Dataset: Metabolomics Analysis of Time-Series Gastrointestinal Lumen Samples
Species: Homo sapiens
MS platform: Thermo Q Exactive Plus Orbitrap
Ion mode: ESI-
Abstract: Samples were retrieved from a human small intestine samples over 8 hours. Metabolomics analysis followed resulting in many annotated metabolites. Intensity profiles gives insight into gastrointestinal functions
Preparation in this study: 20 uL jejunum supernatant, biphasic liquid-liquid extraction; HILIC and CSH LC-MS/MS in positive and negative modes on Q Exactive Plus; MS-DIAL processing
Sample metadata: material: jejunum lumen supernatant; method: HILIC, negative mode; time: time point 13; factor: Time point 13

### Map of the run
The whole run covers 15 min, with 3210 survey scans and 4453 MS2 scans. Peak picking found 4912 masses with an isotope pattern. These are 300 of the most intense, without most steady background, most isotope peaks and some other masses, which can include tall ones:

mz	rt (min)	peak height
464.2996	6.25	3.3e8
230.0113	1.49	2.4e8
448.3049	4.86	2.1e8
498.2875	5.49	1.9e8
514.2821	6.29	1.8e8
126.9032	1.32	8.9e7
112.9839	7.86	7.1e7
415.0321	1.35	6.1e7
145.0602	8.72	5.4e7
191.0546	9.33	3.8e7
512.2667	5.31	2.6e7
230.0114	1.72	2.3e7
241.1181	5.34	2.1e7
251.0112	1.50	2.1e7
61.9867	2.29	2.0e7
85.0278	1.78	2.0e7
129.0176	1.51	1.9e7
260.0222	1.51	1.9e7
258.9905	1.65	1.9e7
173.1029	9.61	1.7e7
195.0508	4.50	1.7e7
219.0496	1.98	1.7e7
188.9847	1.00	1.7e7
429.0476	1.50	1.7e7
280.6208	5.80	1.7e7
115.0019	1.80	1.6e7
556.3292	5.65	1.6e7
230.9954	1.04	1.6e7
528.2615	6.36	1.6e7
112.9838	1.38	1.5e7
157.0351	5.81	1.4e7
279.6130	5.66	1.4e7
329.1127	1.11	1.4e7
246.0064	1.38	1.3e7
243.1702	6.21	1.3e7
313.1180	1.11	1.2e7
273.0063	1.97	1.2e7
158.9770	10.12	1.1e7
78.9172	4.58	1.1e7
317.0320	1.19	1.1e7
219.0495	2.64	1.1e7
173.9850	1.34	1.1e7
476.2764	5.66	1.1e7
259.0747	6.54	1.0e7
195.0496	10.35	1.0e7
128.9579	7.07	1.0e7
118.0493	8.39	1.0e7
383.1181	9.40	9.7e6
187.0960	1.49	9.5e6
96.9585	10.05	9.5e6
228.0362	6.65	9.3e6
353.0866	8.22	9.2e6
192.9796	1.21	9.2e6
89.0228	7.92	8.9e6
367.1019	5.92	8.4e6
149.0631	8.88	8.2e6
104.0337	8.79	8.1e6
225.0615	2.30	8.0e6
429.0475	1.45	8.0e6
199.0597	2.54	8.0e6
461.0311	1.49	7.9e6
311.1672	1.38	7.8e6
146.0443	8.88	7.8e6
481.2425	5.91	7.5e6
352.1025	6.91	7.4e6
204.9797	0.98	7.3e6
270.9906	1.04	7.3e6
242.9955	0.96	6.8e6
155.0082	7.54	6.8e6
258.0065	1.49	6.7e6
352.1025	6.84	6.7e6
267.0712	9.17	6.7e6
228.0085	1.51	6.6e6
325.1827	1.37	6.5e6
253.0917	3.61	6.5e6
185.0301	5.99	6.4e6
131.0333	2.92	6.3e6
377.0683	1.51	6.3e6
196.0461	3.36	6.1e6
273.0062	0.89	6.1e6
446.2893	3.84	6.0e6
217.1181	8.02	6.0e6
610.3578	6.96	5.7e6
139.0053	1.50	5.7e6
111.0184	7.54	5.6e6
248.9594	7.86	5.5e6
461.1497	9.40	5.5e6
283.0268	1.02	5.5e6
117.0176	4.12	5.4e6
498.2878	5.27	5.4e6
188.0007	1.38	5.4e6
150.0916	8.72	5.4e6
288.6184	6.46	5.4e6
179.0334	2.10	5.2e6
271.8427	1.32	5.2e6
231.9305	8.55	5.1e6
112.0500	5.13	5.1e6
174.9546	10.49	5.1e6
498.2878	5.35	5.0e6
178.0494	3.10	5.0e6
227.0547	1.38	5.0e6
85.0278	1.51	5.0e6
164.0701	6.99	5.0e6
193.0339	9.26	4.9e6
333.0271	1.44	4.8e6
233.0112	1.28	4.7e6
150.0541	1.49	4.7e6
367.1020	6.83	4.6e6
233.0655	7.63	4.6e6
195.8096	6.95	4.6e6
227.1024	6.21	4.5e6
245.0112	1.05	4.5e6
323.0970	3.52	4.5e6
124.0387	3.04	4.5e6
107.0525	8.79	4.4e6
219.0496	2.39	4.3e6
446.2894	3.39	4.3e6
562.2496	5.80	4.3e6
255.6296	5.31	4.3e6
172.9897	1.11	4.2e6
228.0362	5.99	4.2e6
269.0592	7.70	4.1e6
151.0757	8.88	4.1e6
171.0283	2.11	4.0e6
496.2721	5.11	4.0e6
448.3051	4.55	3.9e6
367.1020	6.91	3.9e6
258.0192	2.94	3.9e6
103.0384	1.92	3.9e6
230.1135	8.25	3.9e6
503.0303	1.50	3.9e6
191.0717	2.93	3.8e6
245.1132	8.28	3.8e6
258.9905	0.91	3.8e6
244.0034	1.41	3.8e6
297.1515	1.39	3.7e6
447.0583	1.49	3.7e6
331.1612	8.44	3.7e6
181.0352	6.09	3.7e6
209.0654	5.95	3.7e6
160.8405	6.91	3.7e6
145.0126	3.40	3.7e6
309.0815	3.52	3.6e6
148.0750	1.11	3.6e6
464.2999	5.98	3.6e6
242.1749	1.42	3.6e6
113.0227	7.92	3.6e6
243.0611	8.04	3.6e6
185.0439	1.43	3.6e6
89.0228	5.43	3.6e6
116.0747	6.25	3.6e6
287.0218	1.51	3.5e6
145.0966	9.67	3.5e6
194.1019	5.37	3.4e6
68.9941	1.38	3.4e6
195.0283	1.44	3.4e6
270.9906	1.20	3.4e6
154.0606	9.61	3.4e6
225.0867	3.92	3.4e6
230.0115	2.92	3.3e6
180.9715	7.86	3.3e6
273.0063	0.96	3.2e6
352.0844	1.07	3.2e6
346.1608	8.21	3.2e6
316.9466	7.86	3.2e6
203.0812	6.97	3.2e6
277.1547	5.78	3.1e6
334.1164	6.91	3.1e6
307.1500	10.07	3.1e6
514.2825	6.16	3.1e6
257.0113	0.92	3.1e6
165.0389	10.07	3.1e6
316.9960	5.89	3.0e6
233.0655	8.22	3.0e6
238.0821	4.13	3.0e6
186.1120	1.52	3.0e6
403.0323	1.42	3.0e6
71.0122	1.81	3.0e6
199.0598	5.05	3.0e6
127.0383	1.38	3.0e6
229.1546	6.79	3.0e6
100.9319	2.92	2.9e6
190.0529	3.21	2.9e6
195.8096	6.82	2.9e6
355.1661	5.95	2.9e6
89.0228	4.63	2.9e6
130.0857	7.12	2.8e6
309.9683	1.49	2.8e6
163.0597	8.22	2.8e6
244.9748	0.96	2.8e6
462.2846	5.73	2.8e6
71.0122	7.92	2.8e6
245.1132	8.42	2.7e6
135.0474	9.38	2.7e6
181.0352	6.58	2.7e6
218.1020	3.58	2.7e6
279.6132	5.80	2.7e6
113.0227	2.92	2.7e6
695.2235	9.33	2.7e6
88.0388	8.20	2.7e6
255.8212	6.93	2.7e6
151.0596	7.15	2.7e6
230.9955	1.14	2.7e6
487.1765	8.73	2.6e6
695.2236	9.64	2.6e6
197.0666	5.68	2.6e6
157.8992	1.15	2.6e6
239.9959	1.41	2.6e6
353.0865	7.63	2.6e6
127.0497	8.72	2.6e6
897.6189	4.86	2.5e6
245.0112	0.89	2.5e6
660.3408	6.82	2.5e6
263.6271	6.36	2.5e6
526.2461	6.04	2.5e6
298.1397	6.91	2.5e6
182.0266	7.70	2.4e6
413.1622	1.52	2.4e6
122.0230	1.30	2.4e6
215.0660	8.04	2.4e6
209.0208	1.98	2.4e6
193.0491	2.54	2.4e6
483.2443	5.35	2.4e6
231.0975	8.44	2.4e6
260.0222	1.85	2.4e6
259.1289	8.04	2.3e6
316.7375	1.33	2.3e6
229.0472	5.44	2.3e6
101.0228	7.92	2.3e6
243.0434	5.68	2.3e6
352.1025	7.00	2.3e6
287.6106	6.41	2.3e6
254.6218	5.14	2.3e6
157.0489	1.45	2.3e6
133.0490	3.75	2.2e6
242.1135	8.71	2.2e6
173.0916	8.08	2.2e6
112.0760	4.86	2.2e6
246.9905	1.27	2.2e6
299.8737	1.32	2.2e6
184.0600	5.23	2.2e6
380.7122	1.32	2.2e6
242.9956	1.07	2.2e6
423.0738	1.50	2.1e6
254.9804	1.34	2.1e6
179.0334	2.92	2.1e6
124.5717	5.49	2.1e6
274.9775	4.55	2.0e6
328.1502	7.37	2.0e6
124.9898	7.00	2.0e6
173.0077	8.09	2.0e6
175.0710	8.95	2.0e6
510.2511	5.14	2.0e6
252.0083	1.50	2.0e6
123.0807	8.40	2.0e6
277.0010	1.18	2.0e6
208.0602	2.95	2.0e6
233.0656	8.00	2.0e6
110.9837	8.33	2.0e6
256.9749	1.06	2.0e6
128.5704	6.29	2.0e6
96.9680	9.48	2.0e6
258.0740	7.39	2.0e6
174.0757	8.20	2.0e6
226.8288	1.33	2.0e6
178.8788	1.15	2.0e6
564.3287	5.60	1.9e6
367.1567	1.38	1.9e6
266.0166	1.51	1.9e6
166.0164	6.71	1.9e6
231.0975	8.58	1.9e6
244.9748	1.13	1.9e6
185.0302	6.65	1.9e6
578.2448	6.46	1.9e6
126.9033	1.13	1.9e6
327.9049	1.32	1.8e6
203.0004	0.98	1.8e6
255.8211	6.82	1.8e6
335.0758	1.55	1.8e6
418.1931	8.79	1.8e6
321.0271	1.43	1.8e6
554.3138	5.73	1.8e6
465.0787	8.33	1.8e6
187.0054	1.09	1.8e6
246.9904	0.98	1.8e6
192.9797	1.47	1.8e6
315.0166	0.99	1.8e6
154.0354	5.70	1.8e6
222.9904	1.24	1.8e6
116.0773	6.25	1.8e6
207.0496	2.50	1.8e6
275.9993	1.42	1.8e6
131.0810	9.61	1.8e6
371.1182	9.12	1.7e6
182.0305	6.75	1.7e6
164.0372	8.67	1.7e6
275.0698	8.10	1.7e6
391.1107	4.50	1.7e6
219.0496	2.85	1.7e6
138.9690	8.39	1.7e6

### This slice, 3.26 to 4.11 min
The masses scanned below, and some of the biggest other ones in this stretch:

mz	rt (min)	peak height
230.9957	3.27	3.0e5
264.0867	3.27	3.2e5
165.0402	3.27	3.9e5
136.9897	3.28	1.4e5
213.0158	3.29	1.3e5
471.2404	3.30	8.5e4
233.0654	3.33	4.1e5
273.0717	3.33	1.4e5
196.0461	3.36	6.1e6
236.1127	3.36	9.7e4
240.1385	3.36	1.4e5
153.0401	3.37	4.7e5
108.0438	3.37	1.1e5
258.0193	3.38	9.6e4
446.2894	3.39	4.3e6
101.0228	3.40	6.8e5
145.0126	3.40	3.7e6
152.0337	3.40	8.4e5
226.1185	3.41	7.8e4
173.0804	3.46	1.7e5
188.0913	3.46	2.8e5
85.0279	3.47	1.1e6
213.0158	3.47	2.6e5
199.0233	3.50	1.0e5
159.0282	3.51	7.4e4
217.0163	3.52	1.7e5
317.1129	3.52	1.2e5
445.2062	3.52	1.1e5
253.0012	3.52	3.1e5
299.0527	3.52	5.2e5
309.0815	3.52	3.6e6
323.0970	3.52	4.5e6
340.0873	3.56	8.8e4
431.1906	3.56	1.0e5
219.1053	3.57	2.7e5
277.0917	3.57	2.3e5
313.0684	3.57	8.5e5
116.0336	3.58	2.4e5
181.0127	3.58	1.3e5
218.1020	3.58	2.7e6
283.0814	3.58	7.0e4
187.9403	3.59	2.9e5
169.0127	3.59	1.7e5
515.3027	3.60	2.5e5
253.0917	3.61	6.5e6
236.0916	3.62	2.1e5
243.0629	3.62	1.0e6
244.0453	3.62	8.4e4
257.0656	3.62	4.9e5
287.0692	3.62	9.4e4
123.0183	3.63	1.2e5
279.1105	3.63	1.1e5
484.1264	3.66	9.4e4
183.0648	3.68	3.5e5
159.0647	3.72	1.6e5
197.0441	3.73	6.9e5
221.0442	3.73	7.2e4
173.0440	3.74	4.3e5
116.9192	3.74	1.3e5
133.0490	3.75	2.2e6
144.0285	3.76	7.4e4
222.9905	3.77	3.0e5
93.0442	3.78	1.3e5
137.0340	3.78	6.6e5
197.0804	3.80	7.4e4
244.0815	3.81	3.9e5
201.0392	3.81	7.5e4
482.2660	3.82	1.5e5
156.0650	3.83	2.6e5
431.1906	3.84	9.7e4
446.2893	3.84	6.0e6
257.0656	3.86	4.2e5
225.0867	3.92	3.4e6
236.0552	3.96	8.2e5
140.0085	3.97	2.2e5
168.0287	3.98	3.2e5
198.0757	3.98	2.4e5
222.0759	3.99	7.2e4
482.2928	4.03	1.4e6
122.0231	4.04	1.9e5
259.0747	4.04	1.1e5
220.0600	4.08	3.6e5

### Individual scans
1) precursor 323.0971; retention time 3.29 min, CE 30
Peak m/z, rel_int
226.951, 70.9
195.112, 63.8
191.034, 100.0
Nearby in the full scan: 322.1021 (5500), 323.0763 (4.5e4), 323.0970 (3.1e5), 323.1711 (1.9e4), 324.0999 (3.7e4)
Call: Ion formula probably C12H19O10-. This scan alone may not settle the call.

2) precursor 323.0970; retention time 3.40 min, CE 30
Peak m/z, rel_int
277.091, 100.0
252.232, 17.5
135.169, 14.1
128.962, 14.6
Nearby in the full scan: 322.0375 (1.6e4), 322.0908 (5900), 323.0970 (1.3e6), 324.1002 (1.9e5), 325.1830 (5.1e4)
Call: Ion formula probably C12H19O10-. Estimated probability 0.50.
Peak assignments: m/z 277.091 C11H17O8- (loss of CH2O2)

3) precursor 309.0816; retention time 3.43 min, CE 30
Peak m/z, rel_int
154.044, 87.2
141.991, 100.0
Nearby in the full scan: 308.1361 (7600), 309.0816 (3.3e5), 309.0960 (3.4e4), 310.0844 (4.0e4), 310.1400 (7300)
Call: Elutes with scan 1, and together they fit one molecule, C10H16O8, as [M+CH3COO]- there and [M+HCOO]- here. That would make the ion C11H17O10-.

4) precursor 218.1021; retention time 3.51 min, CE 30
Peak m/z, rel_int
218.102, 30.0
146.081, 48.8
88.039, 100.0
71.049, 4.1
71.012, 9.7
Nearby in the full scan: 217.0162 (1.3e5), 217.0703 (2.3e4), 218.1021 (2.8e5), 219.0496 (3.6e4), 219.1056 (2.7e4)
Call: pantothenic acid, CC(C)(CO)C(O)C(=O)NCCC(=O)O; C9H17NO5, [M-H]-. No standard was run. Estimated probability 0.97. Likely class: Organooxygen compounds.
Structure candidates for C9H17NO5 [M-H]-, most likely first: 97% pantothenic acid, CC(C)(CO)C(O)C(=O)NCCC(=O)O; 3% none of these
Peak assignments: m/z 218.102 C9H16NO5- (precursor); m/z 146.081 C6H12NO3- (loss of C3H4O2); m/z 88.039 C3H6NO2-; m/z 71.049 C4H7O-; m/z 71.012 C3H3O2-

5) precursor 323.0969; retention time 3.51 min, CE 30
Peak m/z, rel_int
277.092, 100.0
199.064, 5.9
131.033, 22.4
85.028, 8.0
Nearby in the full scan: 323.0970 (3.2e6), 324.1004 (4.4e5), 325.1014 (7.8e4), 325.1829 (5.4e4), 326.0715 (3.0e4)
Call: Ion formula probably C12H19O10-. Estimated probability 0.59.
Peak assignments: m/z 277.092 C11H17O8- (loss of CH2O2); m/z 131.033 C5H7O4-; m/z 85.028 C4H5O2-

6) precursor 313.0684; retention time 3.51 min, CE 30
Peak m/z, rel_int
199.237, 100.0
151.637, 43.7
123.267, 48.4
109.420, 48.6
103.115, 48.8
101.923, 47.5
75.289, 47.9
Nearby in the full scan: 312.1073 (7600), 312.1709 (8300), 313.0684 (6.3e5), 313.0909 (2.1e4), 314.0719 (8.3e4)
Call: Ion formula C11H18ClO8-; adduct and structure open. This ion alone may not settle the call. Much of the strong signal is not assigned to this ion.

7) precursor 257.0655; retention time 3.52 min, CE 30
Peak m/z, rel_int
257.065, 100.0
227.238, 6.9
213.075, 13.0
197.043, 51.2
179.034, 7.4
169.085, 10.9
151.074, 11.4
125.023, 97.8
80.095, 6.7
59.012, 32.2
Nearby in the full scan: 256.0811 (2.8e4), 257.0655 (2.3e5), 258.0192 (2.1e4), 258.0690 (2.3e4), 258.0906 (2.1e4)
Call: Ion formula C11H13O7-; adduct and structure open. Estimated probability 0.98.
Peak assignments: m/z 257.065 C11H13O7- (precursor); m/z 213.075 C10H13O5- (loss of CO2); m/z 197.043 C9H9O5- (loss of C2H4O2); m/z 179.034 C9H7O4- (loss of C2H6O3); m/z 169.085 C9H13O3- (loss of C2O4); m/z 151.074 C9H11O2-; m/z 125.023 C6H5O3-; m/z 59.012 C2H3O2-

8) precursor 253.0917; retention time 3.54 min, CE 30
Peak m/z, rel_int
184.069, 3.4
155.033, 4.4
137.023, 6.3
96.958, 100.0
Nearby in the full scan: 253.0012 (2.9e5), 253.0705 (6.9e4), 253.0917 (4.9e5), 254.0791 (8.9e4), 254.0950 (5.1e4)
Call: Ion formula probably C9H17O8-. This scan alone may not settle the call.

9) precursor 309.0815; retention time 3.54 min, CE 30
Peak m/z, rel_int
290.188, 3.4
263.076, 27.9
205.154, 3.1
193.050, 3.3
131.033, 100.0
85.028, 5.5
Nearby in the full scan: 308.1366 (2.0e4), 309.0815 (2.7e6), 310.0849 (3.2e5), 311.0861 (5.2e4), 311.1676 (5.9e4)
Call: This mass peaks at the same time as that of scan 1, and together they fit one molecule, C10H16O8, as [M+CH3COO]- there and [M+HCOO]- here. So this ion is probably C11H17O10-.
Peak assignments: m/z 263.076 C10H15O8- (loss of CH2O2); m/z 131.033 C5H7O4-; m/z 85.028 C4H5O2-

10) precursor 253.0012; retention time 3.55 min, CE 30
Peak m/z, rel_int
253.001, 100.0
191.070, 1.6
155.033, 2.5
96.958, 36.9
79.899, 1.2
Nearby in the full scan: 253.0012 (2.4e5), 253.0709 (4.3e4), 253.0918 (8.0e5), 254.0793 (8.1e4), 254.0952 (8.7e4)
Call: Ion formula probably C7H9O8S-. Estimated probability 0.77. The spectrum may be mixed.
Structure candidates for C7H10O8S [M-H]-, most likely first: 13% CC1OC(C(=O)O)=CC(O)C1OS(=O)(=O)O; 8% 4-hydroxy-3-methylidene-5-sulfooxyoxane-2-carboxylic acid, C=C1C(C(=O)O)OCC(OS(=O)(=O)O)C1O; 6% 3,4-dihydroxy-5-(sulfooxy)cyclohex-1-ene-1-carboxylic acid, O=C(O)C1=CC(O)C(O)C(OS(=O)(=O)O)C1; 4% 3,5-dihydroxy-4-(sulfooxy)cyclohex-1-ene-1-carboxylic acid, O=C(O)C1=CC(O)C(OS(=O)(=O)O)C(O)C1; 69% none of these
Peak assignments: m/z 253.001 C7H9O8S- (precursor); m/z 155.033 C7H7O4- (loss of H2O4S); m/z 96.958 HO4S-

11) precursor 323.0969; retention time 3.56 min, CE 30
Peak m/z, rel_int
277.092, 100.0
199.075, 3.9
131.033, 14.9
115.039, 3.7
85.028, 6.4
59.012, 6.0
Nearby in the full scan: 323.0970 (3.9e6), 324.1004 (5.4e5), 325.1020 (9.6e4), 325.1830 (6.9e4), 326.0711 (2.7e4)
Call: Comes out with scan 6, and together they fit one molecule, C11H18O8, as [M+Cl]- there and [M+HCOO]- here. That would make the ion C12H19O10-.
Peak assignments: m/z 277.092 C11H17O8- (loss of CH2O2); m/z 131.033 C5H7O4-; m/z 85.028 C4H5O2-; m/z 59.012 C2H3O2-

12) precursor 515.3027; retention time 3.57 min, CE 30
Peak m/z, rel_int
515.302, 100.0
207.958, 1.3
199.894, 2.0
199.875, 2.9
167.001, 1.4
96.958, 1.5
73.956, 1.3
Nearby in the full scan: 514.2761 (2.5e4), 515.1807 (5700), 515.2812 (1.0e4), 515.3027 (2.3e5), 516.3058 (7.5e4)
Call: Ion formula C27H47O7S-; adduct and structure open. This scan alone may not settle the call.

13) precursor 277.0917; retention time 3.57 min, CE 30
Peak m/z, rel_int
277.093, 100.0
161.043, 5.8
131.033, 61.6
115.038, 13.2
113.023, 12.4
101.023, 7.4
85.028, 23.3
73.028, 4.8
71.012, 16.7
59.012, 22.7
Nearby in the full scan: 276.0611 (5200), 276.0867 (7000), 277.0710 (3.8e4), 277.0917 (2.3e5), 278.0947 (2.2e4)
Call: Comes out with scan 6, and the two masses fit one molecule, C11H18O8, as [M+Cl]- there and [M-H]- here. Without that clue: Losses from the precursor: C6H10O4 to 131.033, C6H10O5 to 115.038. Tentative formulas, best first: C11H17O8- 0.89. Top candidate: [M-H]- of C11H18O8. If C11H17O8-: assigned product ions: 161.043 C6H9O5-, 131.033 C5H7O4-, 115.038 C5H7O3-, 113.023 C5H5O3-, 101.023 C4H5O3-, 85.028 C4H5O2-, 73.028 C3H5O2-, 71.012 C3H3O2-, 59.012 C2H3O2-. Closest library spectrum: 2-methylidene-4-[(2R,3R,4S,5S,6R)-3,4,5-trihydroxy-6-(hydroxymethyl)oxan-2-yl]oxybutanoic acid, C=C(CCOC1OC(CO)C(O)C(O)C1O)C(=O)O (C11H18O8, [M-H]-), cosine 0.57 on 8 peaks; too weak to name it.

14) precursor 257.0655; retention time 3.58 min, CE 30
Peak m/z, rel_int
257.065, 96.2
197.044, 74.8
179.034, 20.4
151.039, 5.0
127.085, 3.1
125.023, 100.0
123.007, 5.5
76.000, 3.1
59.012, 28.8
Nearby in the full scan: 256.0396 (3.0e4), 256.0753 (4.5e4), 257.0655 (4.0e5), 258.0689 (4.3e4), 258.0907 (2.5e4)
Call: Ion formula C11H13O7-; adduct and structure open. Estimated probability 0.98.
Peak assignments: m/z 257.065 C11H13O7- (precursor); m/z 197.044 C9H9O5- (loss of C2H4O2); m/z 179.034 C9H7O4- (loss of C2H6O3); m/z 151.039 C8H7O3-; m/z 125.023 C6H5O3-; m/z 59.012 C2H3O2-

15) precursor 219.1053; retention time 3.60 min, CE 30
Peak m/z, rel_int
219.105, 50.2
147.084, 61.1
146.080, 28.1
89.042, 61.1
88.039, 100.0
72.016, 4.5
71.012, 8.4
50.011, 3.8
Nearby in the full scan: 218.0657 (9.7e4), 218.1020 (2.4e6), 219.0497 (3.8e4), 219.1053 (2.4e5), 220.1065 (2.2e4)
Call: [M-H]- of C9H17NO5, probably pantothenic acid, CC(C)(CO)C(O)C(=O)NCCC(=O)O. What was isolated is the M+1 isotope of that ion. Estimated probability 0.88.

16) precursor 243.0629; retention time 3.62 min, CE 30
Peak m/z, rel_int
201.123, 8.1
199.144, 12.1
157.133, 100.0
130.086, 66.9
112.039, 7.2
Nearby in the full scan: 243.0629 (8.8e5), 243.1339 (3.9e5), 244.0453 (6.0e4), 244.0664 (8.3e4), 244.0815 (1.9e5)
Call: Ion formula probably C8H16ClO6-. This ion alone may not settle the call.

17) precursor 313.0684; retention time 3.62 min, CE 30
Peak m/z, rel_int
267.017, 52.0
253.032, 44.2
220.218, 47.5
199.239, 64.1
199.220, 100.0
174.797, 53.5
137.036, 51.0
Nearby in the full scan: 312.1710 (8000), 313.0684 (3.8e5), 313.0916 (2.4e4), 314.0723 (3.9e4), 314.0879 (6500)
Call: Ion formula C11H18ClO8-; adduct and structure open. This ion alone may not settle the call. Much of the strong signal is not assigned to this ion.

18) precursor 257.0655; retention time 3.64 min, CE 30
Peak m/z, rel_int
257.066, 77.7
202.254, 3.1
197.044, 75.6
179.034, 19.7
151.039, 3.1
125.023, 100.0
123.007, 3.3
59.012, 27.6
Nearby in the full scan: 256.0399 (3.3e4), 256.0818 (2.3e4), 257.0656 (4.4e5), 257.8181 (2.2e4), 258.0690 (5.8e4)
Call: Ion formula C11H13O7-; adduct and structure open. Estimated probability 0.98.
Peak assignments: m/z 257.066 C11H13O7- (precursor); m/z 197.044 C9H9O5- (loss of C2H4O2); m/z 179.034 C9H7O4- (loss of C2H6O3); m/z 125.023 C6H5O3-; m/z 59.012 C2H3O2-

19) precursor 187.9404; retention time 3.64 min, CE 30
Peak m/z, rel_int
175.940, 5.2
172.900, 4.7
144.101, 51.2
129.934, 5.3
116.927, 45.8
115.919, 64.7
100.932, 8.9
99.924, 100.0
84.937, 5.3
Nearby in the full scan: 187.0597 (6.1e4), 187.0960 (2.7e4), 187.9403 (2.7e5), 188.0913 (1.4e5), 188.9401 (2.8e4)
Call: Likely inorganic or metal-containing ion. Estimated probability 0.80.

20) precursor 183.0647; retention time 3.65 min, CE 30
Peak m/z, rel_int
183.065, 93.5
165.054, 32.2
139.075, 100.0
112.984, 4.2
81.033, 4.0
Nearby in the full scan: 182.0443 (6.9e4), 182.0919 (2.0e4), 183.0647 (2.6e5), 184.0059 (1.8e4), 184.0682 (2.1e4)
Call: Ion formula C9H11O4-; adduct and structure open. Estimated probability 0.91.
Peak assignments: m/z 183.065 C9H11O4- (precursor); m/z 165.054 C9H9O3- (loss of H2O); m/z 139.075 C8H11O2- (loss of CO2); m/z 81.033 C5H5O-

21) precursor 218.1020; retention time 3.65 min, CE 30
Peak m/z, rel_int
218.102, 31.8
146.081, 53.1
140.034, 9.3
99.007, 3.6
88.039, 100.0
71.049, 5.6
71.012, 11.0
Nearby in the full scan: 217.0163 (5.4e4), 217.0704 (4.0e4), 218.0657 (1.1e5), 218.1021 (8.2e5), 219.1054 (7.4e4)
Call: pantothenic acid, CC(C)(CO)C(O)C(=O)NCCC(=O)O; C9H17NO5, [M-H]-. No standard was run. Estimated probability 0.97.
Structure candidates for C9H17NO5 [M-H]-, most likely first: 97% pantothenic acid, CC(C)(CO)C(O)C(=O)NCCC(=O)O; 3% none of these
Peak assignments: m/z 218.102 C9H16NO5- (precursor); m/z 146.081 C6H12NO3- (loss of C3H4O2); m/z 140.034 C6H6NO3-; m/z 88.039 C3H6NO2-; m/z 71.049 C4H7O-; m/z 71.012 C3H3O2-

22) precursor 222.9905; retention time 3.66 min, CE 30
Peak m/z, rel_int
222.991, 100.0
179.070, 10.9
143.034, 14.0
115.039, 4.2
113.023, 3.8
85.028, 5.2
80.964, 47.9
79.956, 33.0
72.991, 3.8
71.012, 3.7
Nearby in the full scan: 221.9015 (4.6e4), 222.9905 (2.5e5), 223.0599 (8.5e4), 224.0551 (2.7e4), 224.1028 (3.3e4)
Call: C6H7O7S-; most likely C6H8O7S as [M-H]-. No structure assigned. Estimated probability 0.96.
Peak assignments: m/z 222.991 C6H7O7S- (precursor); m/z 143.034 C6H7O4- (loss of SO3); m/z 115.039 C5H7O3-; m/z 113.023 C5H5O3-; m/z 85.028 C4H5O2-; m/z 80.964 HO3S-; m/z 72.991 C2HO3-; m/z 71.012 C3H3O2-

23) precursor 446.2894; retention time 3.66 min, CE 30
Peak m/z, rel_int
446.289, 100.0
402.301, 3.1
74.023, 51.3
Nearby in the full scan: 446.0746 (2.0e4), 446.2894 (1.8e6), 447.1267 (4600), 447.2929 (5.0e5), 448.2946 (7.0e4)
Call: Ion formula probably C26H40NO5-. Estimated probability 0.62.
Structure candidates for C26H41NO5 [M-H]-, most likely first: 21% 7-oxo-glycolithocholate, CC(CCC(=O)NCC(=O)O)C1CCC2C3C(=O)CC4CC(O)CCC4(C)C3CCC12C; 4% CC(CCC(=O)NCC(=O)O)C1CCC2C3CCC4CC(=O)CCC4(C)C3CC(O)C12C (in silico); 75% none of these
Peak assignments: m/z 446.289 C26H40NO5- (precursor); m/z 74.023 C2H4NO2-

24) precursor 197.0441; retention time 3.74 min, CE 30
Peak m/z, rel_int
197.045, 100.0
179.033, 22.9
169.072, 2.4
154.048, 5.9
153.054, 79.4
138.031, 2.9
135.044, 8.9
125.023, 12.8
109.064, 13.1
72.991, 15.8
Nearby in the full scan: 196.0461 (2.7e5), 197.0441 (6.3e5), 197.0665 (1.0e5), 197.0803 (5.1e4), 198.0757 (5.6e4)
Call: Ion formula C9H9O5-; adduct and structure open. Estimated probability 1.00.
Peak assignments: m/z 197.045 C9H9O5- (precursor); m/z 179.033 C9H7O4- (loss of H2O); m/z 153.054 C8H9O3- (loss of CO2); m/z 135.044 C8H7O2- (loss of CH2O3); m/z 125.023 C6H5O3- (loss of C3H4O2); m/z 109.064 C7H9O- (loss of C2O4); m/z 72.991 C2HO3-

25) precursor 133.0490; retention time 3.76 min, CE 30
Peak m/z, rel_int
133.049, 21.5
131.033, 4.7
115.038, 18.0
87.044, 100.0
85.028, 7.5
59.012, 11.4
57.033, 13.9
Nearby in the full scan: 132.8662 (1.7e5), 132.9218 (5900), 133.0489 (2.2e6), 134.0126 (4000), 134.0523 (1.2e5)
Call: Ion formula C5H9O4-; adduct and structure open. Estimated probability 0.92.
Peak assignments: m/z 133.049 C5H9O4- (precursor); m/z 115.038 C5H7O3- (loss of H2O); m/z 87.044 C4H7O2- (loss of CH2O2); m/z 85.028 C4H5O2- (loss of CH4O2); m/z 59.012 C2H3O2- (loss of C3H6O2); m/z 57.033 C3H5O- (loss of C2H4O3)

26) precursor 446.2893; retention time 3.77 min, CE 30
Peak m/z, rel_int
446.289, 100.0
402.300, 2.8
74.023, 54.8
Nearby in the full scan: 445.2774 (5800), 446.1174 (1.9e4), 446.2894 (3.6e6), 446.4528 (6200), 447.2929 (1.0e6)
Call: C26H40NO5-; most likely C26H41NO5 as [M-H]-. No structure assigned. Estimated probability 0.95.
Structure candidates for C26H41NO5 [M-H]-, most likely first: 20% 7-oxo-glycolithocholate, CC(CCC(=O)NCC(=O)O)C1CCC2C3C(=O)CC4CC(O)CCC4(C)C3CCC12C; 5% CC(CCC(=O)NCC(=O)O)C1CCC2C3CCC4CC(=O)CCC4(C)C3CC(O)C12C (in silico); 75% none of these
Peak assignments: m/z 446.289 C26H40NO5- (precursor); m/z 402.300 C25H40NO3- (loss of CO2); m/z 74.023 C2H4NO2-

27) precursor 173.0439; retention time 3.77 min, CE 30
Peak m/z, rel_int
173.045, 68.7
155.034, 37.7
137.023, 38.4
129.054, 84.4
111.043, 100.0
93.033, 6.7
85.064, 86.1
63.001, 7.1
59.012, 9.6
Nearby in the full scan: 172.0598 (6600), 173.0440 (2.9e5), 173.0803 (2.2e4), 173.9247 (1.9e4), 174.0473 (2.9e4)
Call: Ion formula C7H9O5-; adduct and structure open. Estimated probability 1.00.
Peak assignments: m/z 173.045 C7H9O5- (precursor); m/z 155.034 C7H7O4- (loss of H2O); m/z 137.023 C7H5O3- (loss of 2 H2O); m/z 129.054 C6H9O3- (loss of CO2); m/z 111.043 C6H7O2- (loss of CH2O3); m/z 93.033 C6H5O- (loss of CH4O4); m/z 85.064 C5H9O- (loss of C2O4); m/z 59.012 C2H3O2-

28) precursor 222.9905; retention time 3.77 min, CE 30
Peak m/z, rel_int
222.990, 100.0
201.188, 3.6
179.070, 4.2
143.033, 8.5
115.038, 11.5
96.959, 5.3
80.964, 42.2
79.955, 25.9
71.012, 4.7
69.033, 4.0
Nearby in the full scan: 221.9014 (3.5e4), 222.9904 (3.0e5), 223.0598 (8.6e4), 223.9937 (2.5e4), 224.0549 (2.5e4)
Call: C6H7O7S-; most likely C6H8O7S as [M-H]-. No structure assigned. Estimated probability 0.97.
Peak assignments: m/z 222.990 C6H7O7S- (precursor); m/z 143.033 C6H7O4- (loss of SO3); m/z 115.038 C5H7O3-; m/z 96.959 HO4S-; m/z 80.964 HO3S-; m/z 71.012 C3H3O2-; m/z 69.033 C4H5O-

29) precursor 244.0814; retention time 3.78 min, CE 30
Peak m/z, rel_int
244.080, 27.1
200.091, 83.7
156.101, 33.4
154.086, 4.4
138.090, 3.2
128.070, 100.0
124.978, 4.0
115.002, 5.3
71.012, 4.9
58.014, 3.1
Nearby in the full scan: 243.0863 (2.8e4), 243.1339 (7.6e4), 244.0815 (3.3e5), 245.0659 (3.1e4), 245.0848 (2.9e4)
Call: Ion formula C10H14NO6-; adduct and structure open. Estimated probability 1.00.
Peak assignments: m/z 244.080 C10H14NO6- (precursor); m/z 200.091 C9H14NO4- (loss of CO2); m/z 156.101 C8H14NO2- (loss of C2O4); m/z 154.086 C8H12NO2- (loss of C2H2O4); m/z 128.070 C6H10NO2-; m/z 115.002 C4H3O4-; m/z 71.012 C3H3O2-

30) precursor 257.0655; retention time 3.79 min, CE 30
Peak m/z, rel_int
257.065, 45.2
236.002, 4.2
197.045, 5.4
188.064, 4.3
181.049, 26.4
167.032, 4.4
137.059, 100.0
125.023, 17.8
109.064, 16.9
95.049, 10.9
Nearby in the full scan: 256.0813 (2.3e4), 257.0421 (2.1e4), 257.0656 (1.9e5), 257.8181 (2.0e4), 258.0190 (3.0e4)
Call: Ion formula C11H13O7-; adduct and structure open. Estimated probability 1.00.
Peak assignments: m/z 257.065 C11H13O7- (precursor); m/z 197.045 C9H9O5- (loss of C2H4O2); m/z 181.049 C9H9O4- (loss of C2H4O3); m/z 137.059 C8H9O2-; m/z 125.023 C6H5O3-; m/z 109.064 C7H9O-; m/z 95.049 C6H7O-

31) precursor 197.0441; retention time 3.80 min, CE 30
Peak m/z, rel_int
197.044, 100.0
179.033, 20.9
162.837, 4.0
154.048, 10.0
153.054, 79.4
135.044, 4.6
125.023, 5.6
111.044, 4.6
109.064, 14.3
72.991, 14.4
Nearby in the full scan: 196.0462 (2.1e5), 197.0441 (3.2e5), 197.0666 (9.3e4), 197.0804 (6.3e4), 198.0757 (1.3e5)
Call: C9H9O5-; most likely C9H10O5 as [M-H]-. No structure assigned. Estimated probability 0.99.
Peak assignments: m/z 197.044 C9H9O5- (precursor); m/z 179.033 C9H7O4- (loss of H2O); m/z 153.054 C8H9O3- (loss of CO2); m/z 135.044 C8H7O2- (loss of CH2O3); m/z 125.023 C6H5O3- (loss of C3H4O2); m/z 111.044 C6H7O2- (loss of C3H2O3); m/z 109.064 C7H9O- (loss of C2O4); m/z 72.991 C2HO3-

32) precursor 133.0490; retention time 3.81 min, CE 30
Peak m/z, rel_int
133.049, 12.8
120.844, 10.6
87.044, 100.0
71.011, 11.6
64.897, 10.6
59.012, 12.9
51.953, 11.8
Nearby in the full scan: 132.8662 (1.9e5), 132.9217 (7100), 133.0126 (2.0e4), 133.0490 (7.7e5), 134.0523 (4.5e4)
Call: Ion formula C5H9O4-; adduct and structure open. Estimated probability 0.99.
Peak assignments: m/z 133.049 C5H9O4- (precursor); m/z 87.044 C4H7O2- (loss of CH2O2); m/z 59.012 C2H3O2- (loss of C3H6O2)

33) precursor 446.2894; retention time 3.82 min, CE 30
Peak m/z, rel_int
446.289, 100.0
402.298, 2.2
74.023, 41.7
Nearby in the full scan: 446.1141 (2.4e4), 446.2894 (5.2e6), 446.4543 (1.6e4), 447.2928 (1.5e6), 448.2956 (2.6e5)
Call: C26H40NO5-; most likely C26H41NO5 as [M-H]-. No structure assigned. Estimated probability 0.95. Likely class: Steroids and steroid derivatives.
Structure candidates for C26H41NO5 [M-H]-, most likely first: 20% 7-oxo-glycolithocholate, CC(CCC(=O)NCC(=O)O)C1CCC2C3C(=O)CC4CC(O)CCC4(C)C3CCC12C; 5% CC(CCC(=O)NCC(=O)O)C1CCC2C3CCC4CC(=O)CCC4(C)C3CC(O)C12C (in silico); 75% none of these
Peak assignments: m/z 446.289 C26H40NO5- (precursor); m/z 402.298 C25H40NO3- (loss of CO2); m/z 74.023 C2H4NO2-

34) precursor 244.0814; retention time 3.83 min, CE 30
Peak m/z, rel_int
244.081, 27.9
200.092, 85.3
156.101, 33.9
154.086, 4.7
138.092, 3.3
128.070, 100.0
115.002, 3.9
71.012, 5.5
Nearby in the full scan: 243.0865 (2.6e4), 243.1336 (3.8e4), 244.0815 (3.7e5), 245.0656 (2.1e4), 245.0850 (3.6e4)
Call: Ion formula C10H14NO6-; adduct and structure open. Estimated probability 1.00.
Peak assignments: m/z 244.081 C10H14NO6- (precursor); m/z 200.092 C9H14NO4- (loss of CO2); m/z 156.101 C8H14NO2- (loss of C2O4); m/z 154.086 C8H12NO2- (loss of C2H2O4); m/z 128.070 C6H10NO2-; m/z 71.012 C3H3O2-

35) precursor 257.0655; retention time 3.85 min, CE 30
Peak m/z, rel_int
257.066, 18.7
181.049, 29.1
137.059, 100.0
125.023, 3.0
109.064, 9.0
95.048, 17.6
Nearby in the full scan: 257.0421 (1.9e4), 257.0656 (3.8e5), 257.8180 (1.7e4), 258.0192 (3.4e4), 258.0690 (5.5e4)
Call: Ion formula C11H13O7-; adduct and structure open. Estimated probability 1.00.
Peak assignments: m/z 257.066 C11H13O7- (precursor); m/z 181.049 C9H9O4- (loss of C2H4O3); m/z 137.059 C8H9O2-; m/z 109.064 C7H9O-; m/z 95.048 C6H7O-

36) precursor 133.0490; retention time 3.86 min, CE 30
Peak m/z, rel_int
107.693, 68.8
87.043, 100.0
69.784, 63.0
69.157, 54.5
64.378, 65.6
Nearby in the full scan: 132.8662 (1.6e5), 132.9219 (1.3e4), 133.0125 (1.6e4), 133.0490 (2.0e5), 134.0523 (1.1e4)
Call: Ion formula probably C5H9O4-. This scan alone may not settle the call.

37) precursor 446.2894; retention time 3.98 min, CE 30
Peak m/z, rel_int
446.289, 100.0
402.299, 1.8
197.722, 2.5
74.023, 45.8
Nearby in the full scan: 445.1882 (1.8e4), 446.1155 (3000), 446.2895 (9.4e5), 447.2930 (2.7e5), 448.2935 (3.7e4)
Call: Ion formula probably C26H40NO5-. Estimated probability 0.62.
Structure candidates for C26H41NO5 [M-H]-, most likely first: 21% 7-oxo-glycolithocholate, CC(CCC(=O)NCC(=O)O)C1CCC2C3C(=O)CC4CC(O)CCC4(C)C3CCC12C; 4% CC(CCC(=O)NCC(=O)O)C1CCC2C3CCC4CC(=O)CCC4(C)C3CC(O)C12C (in silico); 75% none of these
Peak assignments: m/z 446.289 C26H40NO5- (precursor); m/z 74.023 C2H4NO2-

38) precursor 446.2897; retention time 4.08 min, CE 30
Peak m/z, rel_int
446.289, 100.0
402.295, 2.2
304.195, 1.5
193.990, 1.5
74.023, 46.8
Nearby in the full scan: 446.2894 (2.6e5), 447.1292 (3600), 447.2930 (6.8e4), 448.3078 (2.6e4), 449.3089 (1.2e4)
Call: C26H40NO5-; most likely C26H41NO5 as [M-H]-. No structure assigned. Estimated probability 0.90.
Peak assignments: m/z 446.289 C26H40NO5- (precursor); m/z 402.295 C25H40NO3- (loss of CO2); m/z 74.023 C2H4NO2-

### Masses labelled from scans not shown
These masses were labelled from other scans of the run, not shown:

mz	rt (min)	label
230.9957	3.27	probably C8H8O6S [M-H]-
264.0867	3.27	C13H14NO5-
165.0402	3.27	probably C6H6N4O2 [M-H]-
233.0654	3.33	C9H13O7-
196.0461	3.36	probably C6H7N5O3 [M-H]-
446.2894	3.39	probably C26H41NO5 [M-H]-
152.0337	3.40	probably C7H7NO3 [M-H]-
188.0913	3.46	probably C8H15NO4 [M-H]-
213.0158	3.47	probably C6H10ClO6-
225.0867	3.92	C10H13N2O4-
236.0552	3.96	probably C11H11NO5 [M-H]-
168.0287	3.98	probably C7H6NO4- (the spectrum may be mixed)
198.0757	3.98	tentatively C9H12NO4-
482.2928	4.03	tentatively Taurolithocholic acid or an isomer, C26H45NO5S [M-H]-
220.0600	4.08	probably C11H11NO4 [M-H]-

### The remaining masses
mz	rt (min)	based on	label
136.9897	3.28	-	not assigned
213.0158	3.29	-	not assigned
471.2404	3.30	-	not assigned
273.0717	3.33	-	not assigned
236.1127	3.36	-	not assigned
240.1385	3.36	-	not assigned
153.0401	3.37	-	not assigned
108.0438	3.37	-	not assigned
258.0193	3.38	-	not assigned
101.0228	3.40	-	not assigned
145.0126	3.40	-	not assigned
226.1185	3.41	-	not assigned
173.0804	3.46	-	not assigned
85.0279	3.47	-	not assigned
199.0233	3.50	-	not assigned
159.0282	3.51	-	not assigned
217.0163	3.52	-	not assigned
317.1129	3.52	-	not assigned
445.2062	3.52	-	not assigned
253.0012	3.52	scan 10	tentatively C7H9O8S- (the spectrum may be mixed)
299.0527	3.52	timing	probably [M+Cl]- of the molecule that gives 323.0970 (tentatively C10H16O8)
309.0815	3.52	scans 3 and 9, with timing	probably [M+HCOO]- of the molecule that gives 323.0970 (tentatively C10H16O8)
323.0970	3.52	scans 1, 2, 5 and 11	tentatively C12H19O10-, which with 309.0815 and 299.0527 fits [M+CH3COO]- of C10H16O8
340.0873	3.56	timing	probably [M+NO3]- of the molecule that gives 313.0684 (C11H18O8)
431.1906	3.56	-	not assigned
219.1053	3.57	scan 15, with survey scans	probably an isotope peak of 218.1020
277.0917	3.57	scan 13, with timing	probably [M-H]- of the molecule that gives 313.0684 (C11H18O8)
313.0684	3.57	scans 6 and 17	probably C11H18ClO8- (the spectrum may be mixed), which with 277.0917 and 340.0873 fits [M+Cl]- of C11H18O8
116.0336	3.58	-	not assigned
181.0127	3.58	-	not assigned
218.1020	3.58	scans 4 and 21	pantothenic acid, C9H17NO5 [M-H]-
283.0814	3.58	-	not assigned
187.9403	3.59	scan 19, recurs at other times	probably an inorganic or metal-containing ion (perhaps background, or a peak's tail)
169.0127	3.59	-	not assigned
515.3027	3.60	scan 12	probably C27H47O7S-
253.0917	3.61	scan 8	tentatively C9H17O8-
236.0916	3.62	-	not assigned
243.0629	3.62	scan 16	tentatively C8H16ClO6-
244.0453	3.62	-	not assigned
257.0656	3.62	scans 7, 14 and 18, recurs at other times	C11H13O7- (perhaps background, or a peak's tail)
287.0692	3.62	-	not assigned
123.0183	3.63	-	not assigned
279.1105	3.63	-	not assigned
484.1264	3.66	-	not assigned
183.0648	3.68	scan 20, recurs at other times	C9H11O4- (perhaps background, or a peak's tail)
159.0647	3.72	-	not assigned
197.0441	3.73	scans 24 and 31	probably C9H10O5 [M-H]-
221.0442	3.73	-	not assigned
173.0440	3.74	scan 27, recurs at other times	C7H9O5- (perhaps background, or a peak's tail)
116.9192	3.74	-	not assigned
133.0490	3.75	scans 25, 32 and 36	C5H9O4-
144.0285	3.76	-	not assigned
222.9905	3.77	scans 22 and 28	probably C6H8O7S [M-H]-
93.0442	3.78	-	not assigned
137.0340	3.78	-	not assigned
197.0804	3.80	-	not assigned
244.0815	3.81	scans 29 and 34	C10H14NO6-
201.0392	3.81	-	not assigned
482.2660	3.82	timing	probably [M+Cl]- of the molecule that gives 446.2893 (C26H41NO5)
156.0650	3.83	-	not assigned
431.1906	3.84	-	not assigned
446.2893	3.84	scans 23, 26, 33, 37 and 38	probably C26H41NO5 [M-H]-
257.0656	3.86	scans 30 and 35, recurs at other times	C11H13O7- (perhaps background, or a peak's tail)
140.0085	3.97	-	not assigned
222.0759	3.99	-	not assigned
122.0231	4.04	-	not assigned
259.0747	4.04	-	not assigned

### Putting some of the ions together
- At 3.52 min, 3 masses probably come from one molecule, C10H16O8: 323.0970 [M+CH3COO]-, 309.0815 [M+HCOO]- and 299.0527 [M+Cl]-.
- At 3.57 min, 3 masses probably come from one molecule, C11H18O8: 313.0684 [M+Cl]-, 277.0917 [M-H]- and 340.0873 [M+NO3]-.
- At 3.84 min, 2 masses probably come from one molecule, C26H41NO5: 446.2893 [M-H]- and 482.2660 [M+Cl]-.